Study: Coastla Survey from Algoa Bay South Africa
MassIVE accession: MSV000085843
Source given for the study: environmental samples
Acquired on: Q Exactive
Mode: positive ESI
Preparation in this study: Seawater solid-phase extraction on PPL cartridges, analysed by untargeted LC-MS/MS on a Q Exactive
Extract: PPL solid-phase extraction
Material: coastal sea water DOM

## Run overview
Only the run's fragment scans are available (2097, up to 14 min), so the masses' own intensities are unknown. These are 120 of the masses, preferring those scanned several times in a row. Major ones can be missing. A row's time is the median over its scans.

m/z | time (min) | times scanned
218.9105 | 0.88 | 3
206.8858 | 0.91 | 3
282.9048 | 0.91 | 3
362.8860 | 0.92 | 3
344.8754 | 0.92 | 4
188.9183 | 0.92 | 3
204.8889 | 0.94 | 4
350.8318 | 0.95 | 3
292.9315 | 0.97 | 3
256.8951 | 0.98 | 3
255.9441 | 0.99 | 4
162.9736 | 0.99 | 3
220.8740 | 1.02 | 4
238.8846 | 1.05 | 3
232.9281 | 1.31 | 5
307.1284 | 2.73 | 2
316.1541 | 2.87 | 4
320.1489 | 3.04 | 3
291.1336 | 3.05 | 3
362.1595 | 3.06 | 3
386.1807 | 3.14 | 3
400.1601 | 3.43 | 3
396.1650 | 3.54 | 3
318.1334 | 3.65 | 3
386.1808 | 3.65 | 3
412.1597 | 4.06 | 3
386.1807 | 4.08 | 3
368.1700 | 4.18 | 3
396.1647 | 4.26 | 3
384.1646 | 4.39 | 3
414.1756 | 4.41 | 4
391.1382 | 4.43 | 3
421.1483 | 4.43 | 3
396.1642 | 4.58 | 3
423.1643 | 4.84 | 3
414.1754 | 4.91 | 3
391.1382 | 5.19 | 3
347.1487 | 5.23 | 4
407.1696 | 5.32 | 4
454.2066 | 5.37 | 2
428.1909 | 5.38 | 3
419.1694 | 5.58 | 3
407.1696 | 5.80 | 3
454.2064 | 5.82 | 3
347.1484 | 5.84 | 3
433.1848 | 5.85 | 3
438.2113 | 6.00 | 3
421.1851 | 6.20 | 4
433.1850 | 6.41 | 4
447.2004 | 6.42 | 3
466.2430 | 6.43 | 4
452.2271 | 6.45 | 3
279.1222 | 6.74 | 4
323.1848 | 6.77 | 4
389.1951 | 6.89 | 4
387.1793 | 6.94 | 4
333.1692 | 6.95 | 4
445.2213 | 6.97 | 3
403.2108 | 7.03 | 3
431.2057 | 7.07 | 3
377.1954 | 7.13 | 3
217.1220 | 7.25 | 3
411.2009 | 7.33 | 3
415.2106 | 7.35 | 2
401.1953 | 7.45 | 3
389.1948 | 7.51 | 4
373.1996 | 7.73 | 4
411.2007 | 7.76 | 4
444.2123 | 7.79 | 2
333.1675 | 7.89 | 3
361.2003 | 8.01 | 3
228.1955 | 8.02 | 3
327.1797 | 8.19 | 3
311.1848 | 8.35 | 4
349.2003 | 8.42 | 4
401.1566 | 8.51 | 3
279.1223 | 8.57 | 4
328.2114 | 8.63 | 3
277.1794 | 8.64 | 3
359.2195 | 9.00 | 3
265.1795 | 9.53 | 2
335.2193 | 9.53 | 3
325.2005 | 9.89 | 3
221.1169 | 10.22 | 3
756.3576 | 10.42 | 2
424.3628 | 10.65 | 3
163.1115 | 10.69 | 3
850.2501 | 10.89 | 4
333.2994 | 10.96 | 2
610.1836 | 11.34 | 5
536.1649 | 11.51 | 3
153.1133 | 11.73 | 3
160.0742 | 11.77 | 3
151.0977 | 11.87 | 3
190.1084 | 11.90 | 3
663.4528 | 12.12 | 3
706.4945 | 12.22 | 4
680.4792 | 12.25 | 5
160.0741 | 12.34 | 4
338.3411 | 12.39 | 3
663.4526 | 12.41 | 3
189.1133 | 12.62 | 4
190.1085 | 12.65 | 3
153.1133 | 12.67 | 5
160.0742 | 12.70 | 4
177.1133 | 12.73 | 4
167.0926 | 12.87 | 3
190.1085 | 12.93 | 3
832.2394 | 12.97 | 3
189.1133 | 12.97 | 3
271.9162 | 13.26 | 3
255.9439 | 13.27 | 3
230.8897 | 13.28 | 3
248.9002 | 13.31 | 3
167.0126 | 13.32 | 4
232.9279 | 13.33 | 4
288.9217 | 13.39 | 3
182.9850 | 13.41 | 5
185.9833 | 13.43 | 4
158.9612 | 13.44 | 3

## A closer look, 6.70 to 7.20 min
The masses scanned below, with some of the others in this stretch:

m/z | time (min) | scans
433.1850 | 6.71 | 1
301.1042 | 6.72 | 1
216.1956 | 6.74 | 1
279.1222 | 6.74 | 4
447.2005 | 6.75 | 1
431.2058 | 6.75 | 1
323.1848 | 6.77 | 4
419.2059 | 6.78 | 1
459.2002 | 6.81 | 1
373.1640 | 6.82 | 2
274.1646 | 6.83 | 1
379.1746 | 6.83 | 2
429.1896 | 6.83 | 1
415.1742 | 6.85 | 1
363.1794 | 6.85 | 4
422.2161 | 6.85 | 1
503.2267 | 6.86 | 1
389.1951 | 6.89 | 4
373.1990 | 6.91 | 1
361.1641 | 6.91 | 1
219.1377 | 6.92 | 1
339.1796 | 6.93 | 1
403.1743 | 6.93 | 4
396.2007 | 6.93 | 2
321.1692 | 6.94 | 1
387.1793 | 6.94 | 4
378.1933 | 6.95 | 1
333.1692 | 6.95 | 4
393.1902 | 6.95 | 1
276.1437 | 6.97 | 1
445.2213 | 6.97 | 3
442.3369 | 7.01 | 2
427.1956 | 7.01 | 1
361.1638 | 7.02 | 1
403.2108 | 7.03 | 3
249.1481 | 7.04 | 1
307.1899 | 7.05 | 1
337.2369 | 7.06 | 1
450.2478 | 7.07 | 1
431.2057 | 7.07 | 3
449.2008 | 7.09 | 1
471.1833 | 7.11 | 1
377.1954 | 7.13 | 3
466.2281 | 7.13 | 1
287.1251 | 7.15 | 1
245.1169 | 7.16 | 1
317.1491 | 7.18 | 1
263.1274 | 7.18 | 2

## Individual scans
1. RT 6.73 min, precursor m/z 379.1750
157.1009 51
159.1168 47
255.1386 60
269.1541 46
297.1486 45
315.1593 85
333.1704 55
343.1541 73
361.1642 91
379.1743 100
Ion C20H27O7+, likely [M+H]+ of C20H26O7; structure open.
Peak assignments:
  379.1743 = C20H27O7+ precursor
  361.1642 = C20H25O6+ loss of H2O
  343.1541 = C20H23O5+ loss of 2 H2O
  333.1704 = C19H25O5+ loss of CH2O2
  315.1593 = C19H23O4+ loss of CH2O2 + H2O
  297.1486 = C19H21O3+
  269.1541 = C18H21O2+
  255.1386 = C17H19O2+
  159.1168 = C12H15+
  157.1009 = C12H13+

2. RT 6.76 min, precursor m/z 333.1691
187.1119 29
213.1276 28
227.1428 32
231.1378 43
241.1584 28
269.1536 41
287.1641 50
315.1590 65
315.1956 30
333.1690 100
The ion is C19H25O5+.
Peak assignments:
  333.1690 = C19H25O5+ precursor
  315.1590 = C19H23O4+ loss of H2O
  287.1641 = C18H23O3+ loss of CH2O2
  269.1536 = C18H21O2+ loss of CH2O2 + H2O
  241.1584 = C17H21O+ loss of C2H4O4
  231.1378 = C15H19O2+
  227.1428 = C16H19O+
  213.1276 = C15H17O+
  187.1119 = C13H15O+

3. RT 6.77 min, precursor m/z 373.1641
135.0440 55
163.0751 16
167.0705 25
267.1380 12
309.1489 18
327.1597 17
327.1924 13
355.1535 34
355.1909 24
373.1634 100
The ion is C21H25O6+.
Peak assignments:
  373.1634 = C21H25O6+ precursor
  355.1535 = C21H23O5+ loss of H2O
  327.1597 = C20H23O4+ loss of CH2O2
  309.1489 = C20H21O3+ loss of CH2O2 + H2O
  267.1380 = C18H19O2+
  167.0705 = C9H11O3+
  163.0751 = C10H11O2+
  135.0440 = C8H7O2+

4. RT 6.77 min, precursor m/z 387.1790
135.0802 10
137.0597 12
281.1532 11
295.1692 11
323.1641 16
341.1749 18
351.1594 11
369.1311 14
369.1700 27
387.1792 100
The ion is C22H27O6+.
Peak assignments:
  387.1792 = C22H27O6+ precursor
  369.1700 = C22H25O5+ loss of H2O
  351.1594 = C22H23O4+ loss of 2 H2O
  341.1749 = C21H25O4+ loss of CH2O2
  323.1641 = C21H23O3+ loss of CH2O2 + H2O
  295.1692 = C20H23O2+ loss of C2H4O4
  281.1532 = C19H21O2+
  137.0597 = C8H9O2+

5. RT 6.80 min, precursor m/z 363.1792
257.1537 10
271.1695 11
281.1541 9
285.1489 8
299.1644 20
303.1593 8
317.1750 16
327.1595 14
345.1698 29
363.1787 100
Ion C20H27O6+, likely [M+H]+ of C20H26O6; structure open.
Peak assignments:
  363.1787 = C20H27O6+ precursor
  345.1698 = C20H25O5+ loss of H2O
  327.1595 = C20H23O4+ loss of 2 H2O
  317.1750 = C19H25O4+ loss of CH2O2
  303.1593 = C18H23O4+ loss of C2H4O2
  299.1644 = C19H23O3+ loss of CH2O2 + H2O
  285.1489 = C18H21O3+ loss of C2H6O3
  281.1541 = C19H21O2+
  271.1695 = C18H23O2+ loss of C2H4O4
  257.1537 = C17H21O2+

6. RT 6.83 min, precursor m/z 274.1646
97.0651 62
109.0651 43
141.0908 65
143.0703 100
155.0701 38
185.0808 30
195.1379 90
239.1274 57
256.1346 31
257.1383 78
The ion is C13H24NO5+.
Peak assignments:
  257.1383 = C13H21O5+ loss of NH3
  239.1274 = C13H19O4+ loss of H2O + NH3
  195.1379 = C12H19O2+ loss of CH5NO3
  185.0808 = C9H13O4+ loss of C4H11NO
  155.0701 = C8H11O3+
  143.0703 = C7H11O3+
  141.0908 = C8H13O2+
  109.0651 = C7H9O+
  97.0651 = C6H9O+

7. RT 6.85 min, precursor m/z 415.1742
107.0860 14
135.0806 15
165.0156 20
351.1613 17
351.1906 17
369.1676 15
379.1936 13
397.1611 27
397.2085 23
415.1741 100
Ion formula probably C23H27O7+. This ion alone may not settle the call.
Peak assignments:
  415.1741 = C23H27O7+ precursor
  107.0860 = C8H11+

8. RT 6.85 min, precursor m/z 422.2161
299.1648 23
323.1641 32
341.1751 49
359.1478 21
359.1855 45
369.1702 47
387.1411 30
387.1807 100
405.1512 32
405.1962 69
Ion C22H32NO7+, likely [M+NH4]+ of C22H28O7; structure open.
Peak assignments:
  387.1807 = C22H27O6+ loss of H2O + NH3
  369.1702 = C22H25O5+ loss of 2 H2O + NH3
  359.1855 = C21H27O5+ loss of CH5NO2
  341.1751 = C21H25O4+
  323.1641 = C21H23O3+
  299.1648 = C19H23O3+

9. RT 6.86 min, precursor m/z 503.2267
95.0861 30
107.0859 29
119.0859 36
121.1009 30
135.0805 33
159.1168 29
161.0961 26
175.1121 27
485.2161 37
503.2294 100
The ion is C27H35O9+.
Peak assignments:
  503.2294 = C27H35O9+ precursor
  485.2161 = C27H33O8+ loss of H2O
  175.1121 = C12H15O+
  159.1168 = C12H15+
  121.1009 = C9H13+
  119.0859 = C9H11+
  107.0859 = C8H11+
  95.0861 = C7H11+

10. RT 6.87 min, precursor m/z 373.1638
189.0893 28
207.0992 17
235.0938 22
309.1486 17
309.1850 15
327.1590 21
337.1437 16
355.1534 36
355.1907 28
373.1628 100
Neutral losses: H2O to 355.1534, 2 H2O to 337.1437, CH2O2 to 327.1590, CH2O2 + H2O to 309.1486.

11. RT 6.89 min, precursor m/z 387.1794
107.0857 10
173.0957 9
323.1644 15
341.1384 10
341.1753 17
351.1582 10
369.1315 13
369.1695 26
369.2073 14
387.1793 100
The ion is C22H27O6+.
Peak assignments:
  387.1793 = C22H27O6+ precursor
  369.1695 = C22H25O5+ loss of H2O
  341.1753 = C21H25O4+ loss of CH2O2
  341.1384 = C20H21O5+ loss of C2H6O
  323.1644 = C21H23O3+ loss of CH2O2 + H2O
  173.0957 = C12H13O+
  107.0857 = C8H11+

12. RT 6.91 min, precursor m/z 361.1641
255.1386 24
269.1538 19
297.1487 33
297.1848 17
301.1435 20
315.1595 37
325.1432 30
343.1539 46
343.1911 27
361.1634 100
The ion is C20H25O6+.
Peak assignments:
  361.1634 = C20H25O6+ precursor
  343.1539 = C20H23O5+ loss of H2O
  325.1432 = C20H21O4+ loss of 2 H2O
  315.1595 = C19H23O4+ loss of CH2O2
  301.1435 = C18H21O4+ loss of C2H4O2
  297.1487 = C19H21O3+ loss of CH2O2 + H2O
  269.1538 = C18H21O2+ loss of C2H4O4
  255.1386 = C17H19O2+

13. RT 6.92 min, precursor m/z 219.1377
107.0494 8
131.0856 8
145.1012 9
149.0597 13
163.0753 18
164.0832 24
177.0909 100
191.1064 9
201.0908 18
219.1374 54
The ion is C14H19O2+.
Peak assignments:
  219.1374 = C14H19O2+ precursor
  191.1064 = C12H15O2+ loss of C2H4
  177.0909 = C11H13O2+ loss of C3H6
  164.0832 = C10H12O2+•
  163.0753 = C10H11O2+ loss of C4H8
  149.0597 = C9H9O2+ loss of C5H10
  145.1012 = C11H13+ loss of C3H6O2
  131.0856 = C10H11+ loss of C4H8O2
  107.0494 = C7H7O+

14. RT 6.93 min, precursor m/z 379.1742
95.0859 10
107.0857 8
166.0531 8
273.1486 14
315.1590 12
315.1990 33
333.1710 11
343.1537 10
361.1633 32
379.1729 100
Neutral losses: 2 H2O to 343.1537, CH2O2 to 333.1710, CH2O2 + H2O to 315.1590. Small ions: 107.0857 C8H11+, 95.0859 C7H11+.

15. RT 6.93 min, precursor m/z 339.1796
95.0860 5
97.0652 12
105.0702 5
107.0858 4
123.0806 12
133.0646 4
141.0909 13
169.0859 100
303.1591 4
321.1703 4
Ion C18H27O6+, likely [M+H]+ of C18H26O6; structure open.
Peak assignments:
  321.1703 = C18H25O5+ loss of H2O
  169.0859 = C9H13O3+
  141.0909 = C8H13O2+
  123.0806 = C8H11O+
  105.0702 = C8H9+
  97.0652 = C6H9O+
  95.0860 = C7H11+

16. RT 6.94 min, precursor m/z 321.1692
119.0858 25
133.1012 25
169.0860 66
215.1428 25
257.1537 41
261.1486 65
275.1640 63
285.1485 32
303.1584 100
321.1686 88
Ion C18H25O5+, likely [M+H]+ of C18H24O5; structure open.
Peak assignments:
  321.1686 = C18H25O5+ precursor
  285.1485 = C18H21O3+ loss of 2 H2O
  275.1640 = C17H23O3+ loss of CH2O2
  261.1486 = C16H21O3+ loss of C2H4O2
  257.1537 = C17H21O2+ loss of CH2O2 + H2O
  215.1428 = C15H19O+
  169.0860 = C9H13O3+
  119.0858 = C9H11+

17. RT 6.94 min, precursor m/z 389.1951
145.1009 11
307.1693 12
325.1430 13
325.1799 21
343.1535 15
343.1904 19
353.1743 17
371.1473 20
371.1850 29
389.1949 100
Ion C22H29O6+, likely [M+H]+ of C22H28O6; structure open.
Peak assignments:
  389.1949 = C22H29O6+ precursor
  371.1850 = C22H27O5+ loss of H2O
  353.1743 = C22H25O4+ loss of 2 H2O
  343.1904 = C21H27O4+ loss of CH2O2
  343.1535 = C20H23O5+ loss of C2H6O
  325.1799 = C21H25O3+ loss of CH2O2 + H2O
  325.1430 = C20H21O4+
  307.1693 = C21H23O2+
  145.1009 = C11H13+

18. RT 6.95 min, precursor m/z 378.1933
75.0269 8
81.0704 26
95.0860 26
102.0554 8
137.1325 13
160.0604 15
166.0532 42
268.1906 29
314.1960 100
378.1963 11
Ion C17H32NO6S+, likely [M+H]+ of C17H31NO6S; structure open.
Peak assignments:
  378.1963 = C17H32NO6S+ precursor
  314.1960 = C16H28NO5+ loss of CH4OS
  268.1906 = C15H26NO3+
  166.0532 = C5H12NO3S+
  160.0604 = C6H10NO4+
  137.1325 = C10H17+
  102.0554 = C4H8NO2+
  95.0860 = C7H11+
  81.0704 = C6H9+
  75.0269 = C3H7S+

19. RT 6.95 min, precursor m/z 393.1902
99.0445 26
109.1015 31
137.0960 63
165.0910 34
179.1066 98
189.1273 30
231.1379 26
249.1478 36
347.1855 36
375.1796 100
Ion C21H29O7+, likely [M+H]+ of C21H28O7; structure open.
Peak assignments:
  375.1796 = C21H27O6+ loss of H2O
  347.1855 = C20H27O5+ loss of CH2O2
  231.1379 = C15H19O2+
  189.1273 = C13H17O+
  179.1066 = C11H15O2+
  165.0910 = C10H13O2+
  137.0960 = C9H13O+
  109.1015 = C8H13+
  99.0445 = C5H7O2+

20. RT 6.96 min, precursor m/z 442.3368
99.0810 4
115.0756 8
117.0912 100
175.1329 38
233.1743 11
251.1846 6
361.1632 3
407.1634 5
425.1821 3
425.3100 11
Likely PPG (7), CC(O)COC(C)COC(C)COC(C)COC(C)COC(C)COC(C)CO (C21H44O8, [M+NH4]+).
Structure candidates for C21H44O8 [M+NH4]+, most likely first:
  0.73 PPG (7), CC(O)COC(C)COC(C)COC(C)COC(C)COC(C)COC(C)CO
  0.04 CC(O)COCC(C)OCC(C)OCC(C)OCC(C)OCC(C)OCC(C)O
  0.23 not listed
Peak assignments:
  233.1743 = C12H25O4+
  175.1329 = C9H19O3+
  117.0912 = C6H13O2+
  115.0756 = C6H11O2+

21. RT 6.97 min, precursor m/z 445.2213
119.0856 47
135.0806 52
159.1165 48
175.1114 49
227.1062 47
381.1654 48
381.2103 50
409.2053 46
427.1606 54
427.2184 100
Ion formula probably C25H33O7+.
Peak assignments:
  227.1062 = C15H15O2+
  175.1114 = C12H15O+
  159.1165 = C12H15+
  119.0856 = C9H11+

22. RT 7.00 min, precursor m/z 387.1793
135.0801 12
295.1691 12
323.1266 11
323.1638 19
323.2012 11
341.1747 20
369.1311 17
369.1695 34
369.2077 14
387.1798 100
The ion is C22H27O6+.
Peak assignments:
  387.1798 = C22H27O6+ precursor
  369.1695 = C22H25O5+ loss of H2O
  341.1747 = C21H25O4+ loss of CH2O2
  323.1638 = C21H23O3+ loss of CH2O2 + H2O
  295.1691 = C20H23O2+ loss of C2H4O4

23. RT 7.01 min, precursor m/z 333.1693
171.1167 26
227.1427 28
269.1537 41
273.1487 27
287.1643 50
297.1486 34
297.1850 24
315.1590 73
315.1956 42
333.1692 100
The ion is C19H25O5+.
Peak assignments:
  333.1692 = C19H25O5+ precursor
  315.1590 = C19H23O4+ loss of H2O
  297.1486 = C19H21O3+ loss of 2 H2O
  287.1643 = C18H23O3+ loss of CH2O2
  273.1487 = C17H21O3+ loss of C2H4O2
  269.1537 = C18H21O2+ loss of CH2O2 + H2O
  227.1427 = C16H19O+
  171.1167 = C13H15+

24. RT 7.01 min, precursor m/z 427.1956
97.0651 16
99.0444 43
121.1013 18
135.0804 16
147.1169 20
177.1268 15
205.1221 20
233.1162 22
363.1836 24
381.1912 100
Ion formula probably C21H31O9+.
Peak assignments:
  381.1912 = C20H29O7+ loss of CH2O2
  205.1221 = C13H17O2+
  177.1268 = C12H17O+
  147.1169 = C11H15+
  121.1013 = C9H13+
  99.0444 = C5H7O2+
  97.0651 = C6H9O+

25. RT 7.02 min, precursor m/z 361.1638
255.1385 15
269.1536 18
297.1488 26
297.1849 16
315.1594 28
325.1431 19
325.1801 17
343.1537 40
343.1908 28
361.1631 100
Ion C20H25O6+, likely [M+H]+ of C20H24O6; structure open.
Peak assignments:
  361.1631 = C20H25O6+ precursor
  343.1537 = C20H23O5+ loss of H2O
  325.1431 = C20H21O4+ loss of 2 H2O
  315.1594 = C19H23O4+ loss of CH2O2
  297.1488 = C19H21O3+ loss of CH2O2 + H2O
  269.1536 = C18H21O2+ loss of C2H4O4
  255.1385 = C17H19O2+

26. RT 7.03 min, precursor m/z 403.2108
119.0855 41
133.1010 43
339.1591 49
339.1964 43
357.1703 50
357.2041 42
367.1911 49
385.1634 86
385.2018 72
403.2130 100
The ion is C23H31O6+.
Peak assignments:
  403.2130 = C23H31O6+ precursor
  385.2018 = C23H29O5+ loss of H2O
  367.1911 = C23H27O4+ loss of 2 H2O
  357.1703 = C21H25O5+ loss of C2H6O
  339.1964 = C22H27O3+ loss of CH2O2 + H2O
  339.1591 = C21H23O4+
  119.0855 = C9H11+

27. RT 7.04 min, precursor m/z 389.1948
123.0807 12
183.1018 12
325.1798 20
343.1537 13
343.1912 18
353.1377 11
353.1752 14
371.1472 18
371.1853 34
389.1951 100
Ion C22H29O6+, likely [M+H]+ of C22H28O6; structure open.
Peak assignments:
  389.1951 = C22H29O6+ precursor
  371.1853 = C22H27O5+ loss of H2O
  353.1752 = C22H25O4+ loss of 2 H2O
  343.1912 = C21H27O4+ loss of CH2O2
  343.1537 = C20H23O5+ loss of C2H6O
  325.1798 = C21H25O3+ loss of CH2O2 + H2O
  183.1018 = C10H15O3+
  123.0807 = C8H11O+

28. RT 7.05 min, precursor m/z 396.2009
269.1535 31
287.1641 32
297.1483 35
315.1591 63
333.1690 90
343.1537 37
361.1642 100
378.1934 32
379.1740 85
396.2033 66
The ion is C20H30NO7+.
Peak assignments:
  396.2033 = C20H30NO7+ precursor
  361.1642 = C20H25O6+ loss of H2O + NH3
  343.1537 = C20H23O5+ loss of 2 H2O + NH3
  315.1591 = C19H23O4+
  297.1483 = C19H21O3+
  287.1641 = C18H23O3+
  269.1535 = C18H21O2+

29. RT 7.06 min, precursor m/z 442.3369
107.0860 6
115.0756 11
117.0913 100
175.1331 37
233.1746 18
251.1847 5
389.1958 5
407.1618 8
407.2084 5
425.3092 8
Likely PPG (7), CC(O)COC(C)COC(C)COC(C)COC(C)COC(C)COC(C)CO (C21H44O8, [M+NH4]+). Likely class: Organooxygen compounds.
Structure candidates for C21H44O8 [M+NH4]+, most likely first:
  0.70 PPG (7), CC(O)COC(C)COC(C)COC(C)COC(C)COC(C)COC(C)CO
  0.04 CC(O)COCC(C)OCC(C)OCC(C)OCC(C)OCC(C)OCC(C)O
  0.26 not listed
Peak assignments:
  233.1746 = C12H25O4+
  175.1331 = C9H19O3+
  117.0913 = C6H13O2+
  115.0756 = C6H11O2+
  107.0860 = C8H11+

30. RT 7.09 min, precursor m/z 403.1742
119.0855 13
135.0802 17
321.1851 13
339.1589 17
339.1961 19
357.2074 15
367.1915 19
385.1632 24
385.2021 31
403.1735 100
The ion is C22H27O7+. A better scan would help confirm this.
Peak assignments:
  403.1735 = C22H27O7+ precursor
  339.1589 = C21H23O4+ loss of CH2O2 + H2O
  119.0855 = C9H11+

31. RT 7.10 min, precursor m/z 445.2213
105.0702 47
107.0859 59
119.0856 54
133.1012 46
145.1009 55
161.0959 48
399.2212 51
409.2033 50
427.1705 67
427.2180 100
Ion C25H33O7+, likely [M+H]+ of C25H32O7; structure open.
Structure candidates for C25H32O7 [M+H]+, most likely first:
  0.07 Insuetolide B, CC1(C)OC(=O)C=CC2(C)C1CCC13CC4(C)C(=O)C(C)(CC12)C1(COC(=O)C1C4O)O3
  0.03 Brasilianoid F, C=C1C2(C)CC3C4(C)C(O)C5CC(C)(OC5=O)C4CCC3(C)C13C(=O)OC(C)C3(O)C2=O
  0.90 not listed
Peak assignments:
  145.1009 = C11H13+
  119.0856 = C9H11+
  107.0859 = C8H11+
  105.0702 = C8H9+

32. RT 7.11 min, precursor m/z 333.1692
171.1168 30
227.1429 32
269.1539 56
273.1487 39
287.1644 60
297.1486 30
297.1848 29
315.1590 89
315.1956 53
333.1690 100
The ion is C19H25O5+.
Peak assignments:
  333.1690 = C19H25O5+ precursor
  315.1590 = C19H23O4+ loss of H2O
  297.1486 = C19H21O3+ loss of 2 H2O
  287.1644 = C18H23O3+ loss of CH2O2
  273.1487 = C17H21O3+ loss of C2H4O2
  269.1539 = C18H21O2+ loss of CH2O2 + H2O
  227.1429 = C16H19O+
  171.1168 = C13H15+

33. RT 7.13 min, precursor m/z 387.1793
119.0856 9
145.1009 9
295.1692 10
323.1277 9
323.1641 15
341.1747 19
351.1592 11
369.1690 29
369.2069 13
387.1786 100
The ion is C22H27O6+.
Peak assignments:
  387.1786 = C22H27O6+ precursor
  369.1690 = C22H25O5+ loss of H2O
  351.1592 = C22H23O4+ loss of 2 H2O
  341.1747 = C21H25O4+ loss of CH2O2
  323.1641 = C21H23O3+ loss of CH2O2 + H2O
  323.1277 = C20H19O4+
  295.1692 = C20H23O2+ loss of C2H4O4
  145.1009 = C11H13+
  119.0856 = C9H11+

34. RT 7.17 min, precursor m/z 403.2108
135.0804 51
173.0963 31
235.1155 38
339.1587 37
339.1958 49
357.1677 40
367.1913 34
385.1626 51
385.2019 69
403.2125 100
Ion C23H31O6+, likely [M+H]+ of C23H30O6; structure open.
Peak assignments:
  403.2125 = C23H31O6+ precursor
  385.2019 = C23H29O5+ loss of H2O
  367.1913 = C23H27O4+ loss of 2 H2O
  339.1958 = C22H27O3+ loss of CH2O2 + H2O
  339.1587 = C21H23O4+
  173.0963 = C12H13O+

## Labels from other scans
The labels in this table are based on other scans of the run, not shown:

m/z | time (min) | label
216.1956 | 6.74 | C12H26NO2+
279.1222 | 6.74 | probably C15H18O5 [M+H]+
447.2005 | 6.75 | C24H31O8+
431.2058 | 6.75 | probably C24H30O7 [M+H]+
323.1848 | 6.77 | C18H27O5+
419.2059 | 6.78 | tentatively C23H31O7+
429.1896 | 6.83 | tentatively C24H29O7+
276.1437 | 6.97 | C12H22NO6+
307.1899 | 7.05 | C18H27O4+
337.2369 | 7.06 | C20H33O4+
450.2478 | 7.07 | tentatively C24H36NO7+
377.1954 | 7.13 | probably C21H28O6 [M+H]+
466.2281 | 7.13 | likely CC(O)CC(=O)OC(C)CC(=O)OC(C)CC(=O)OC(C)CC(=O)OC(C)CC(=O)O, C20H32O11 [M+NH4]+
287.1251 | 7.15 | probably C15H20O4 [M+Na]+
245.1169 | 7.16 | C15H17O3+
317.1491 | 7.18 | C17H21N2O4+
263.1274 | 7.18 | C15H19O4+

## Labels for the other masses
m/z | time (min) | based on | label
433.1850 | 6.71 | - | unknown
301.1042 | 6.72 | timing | probably [M+Na]+ of the molecule that gives 279.1222 (C15H18O5)
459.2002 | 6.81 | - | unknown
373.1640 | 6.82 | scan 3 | C21H25O6+
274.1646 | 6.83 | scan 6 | C13H24NO5+
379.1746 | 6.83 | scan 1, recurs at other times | probably C20H26O7 [M+H]+ (perhaps background, or a peak's tail)
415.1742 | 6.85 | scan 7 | tentatively C23H27O7+
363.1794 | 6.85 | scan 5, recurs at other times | probably C20H26O6 [M+H]+ (perhaps background, or a peak's tail)
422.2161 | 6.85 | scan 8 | probably C22H28O7 [M+NH4]+
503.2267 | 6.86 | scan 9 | C27H35O9+
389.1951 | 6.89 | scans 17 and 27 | probably C22H28O6 [M+H]+
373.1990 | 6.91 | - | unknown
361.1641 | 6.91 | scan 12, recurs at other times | C20H25O6+ (perhaps background, or a peak's tail)
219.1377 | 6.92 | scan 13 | C14H19O2+
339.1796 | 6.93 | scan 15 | probably C18H26O6 [M+H]+
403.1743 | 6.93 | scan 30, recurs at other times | probably C22H27O7+ (perhaps background, or a peak's tail)
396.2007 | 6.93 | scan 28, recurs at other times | C20H30NO7+ (perhaps background, or a peak's tail)
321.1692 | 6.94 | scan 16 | probably C18H24O5 [M+H]+
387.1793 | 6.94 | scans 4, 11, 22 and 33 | C22H27O6+
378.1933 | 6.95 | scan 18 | probably C17H31NO6S [M+H]+
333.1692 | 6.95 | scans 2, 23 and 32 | C19H25O5+
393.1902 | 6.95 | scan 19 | probably C21H28O7 [M+H]+
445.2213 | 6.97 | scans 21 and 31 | probably C25H32O7 [M+H]+
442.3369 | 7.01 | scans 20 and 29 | likely PPG (7), C21H44O8 [M+NH4]+, usually a lab contaminant
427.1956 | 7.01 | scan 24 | tentatively C21H31O9+
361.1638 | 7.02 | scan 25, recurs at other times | probably C20H24O6 [M+H]+ (perhaps background, or a peak's tail)
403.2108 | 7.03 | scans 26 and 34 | probably C23H30O6 [M+H]+
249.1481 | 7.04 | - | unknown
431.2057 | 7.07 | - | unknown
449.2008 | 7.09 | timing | probably [M+H]+ of the molecule that gives 466.2281 (C20H32O11)
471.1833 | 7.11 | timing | probably [M+Na]+ of the molecule that gives 466.2281 (C20H32O11)

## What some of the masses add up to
- At 6.74 min, 2 masses probably come from one molecule, C15H18O5: 279.1222 [M+H]+ and 301.1042 [M+Na]+.
- At 7.13 min, 3 masses probably come from one molecule, likely CC(O)CC(=O)OC(C)CC(=O)OC(C)CC(=O)OC(C)CC(=O)OC(C)CC(=O)O (C20H32O11): 466.2281 [M+NH4]+, 449.2008 [M+H]+ and 471.1833 [M+Na]+.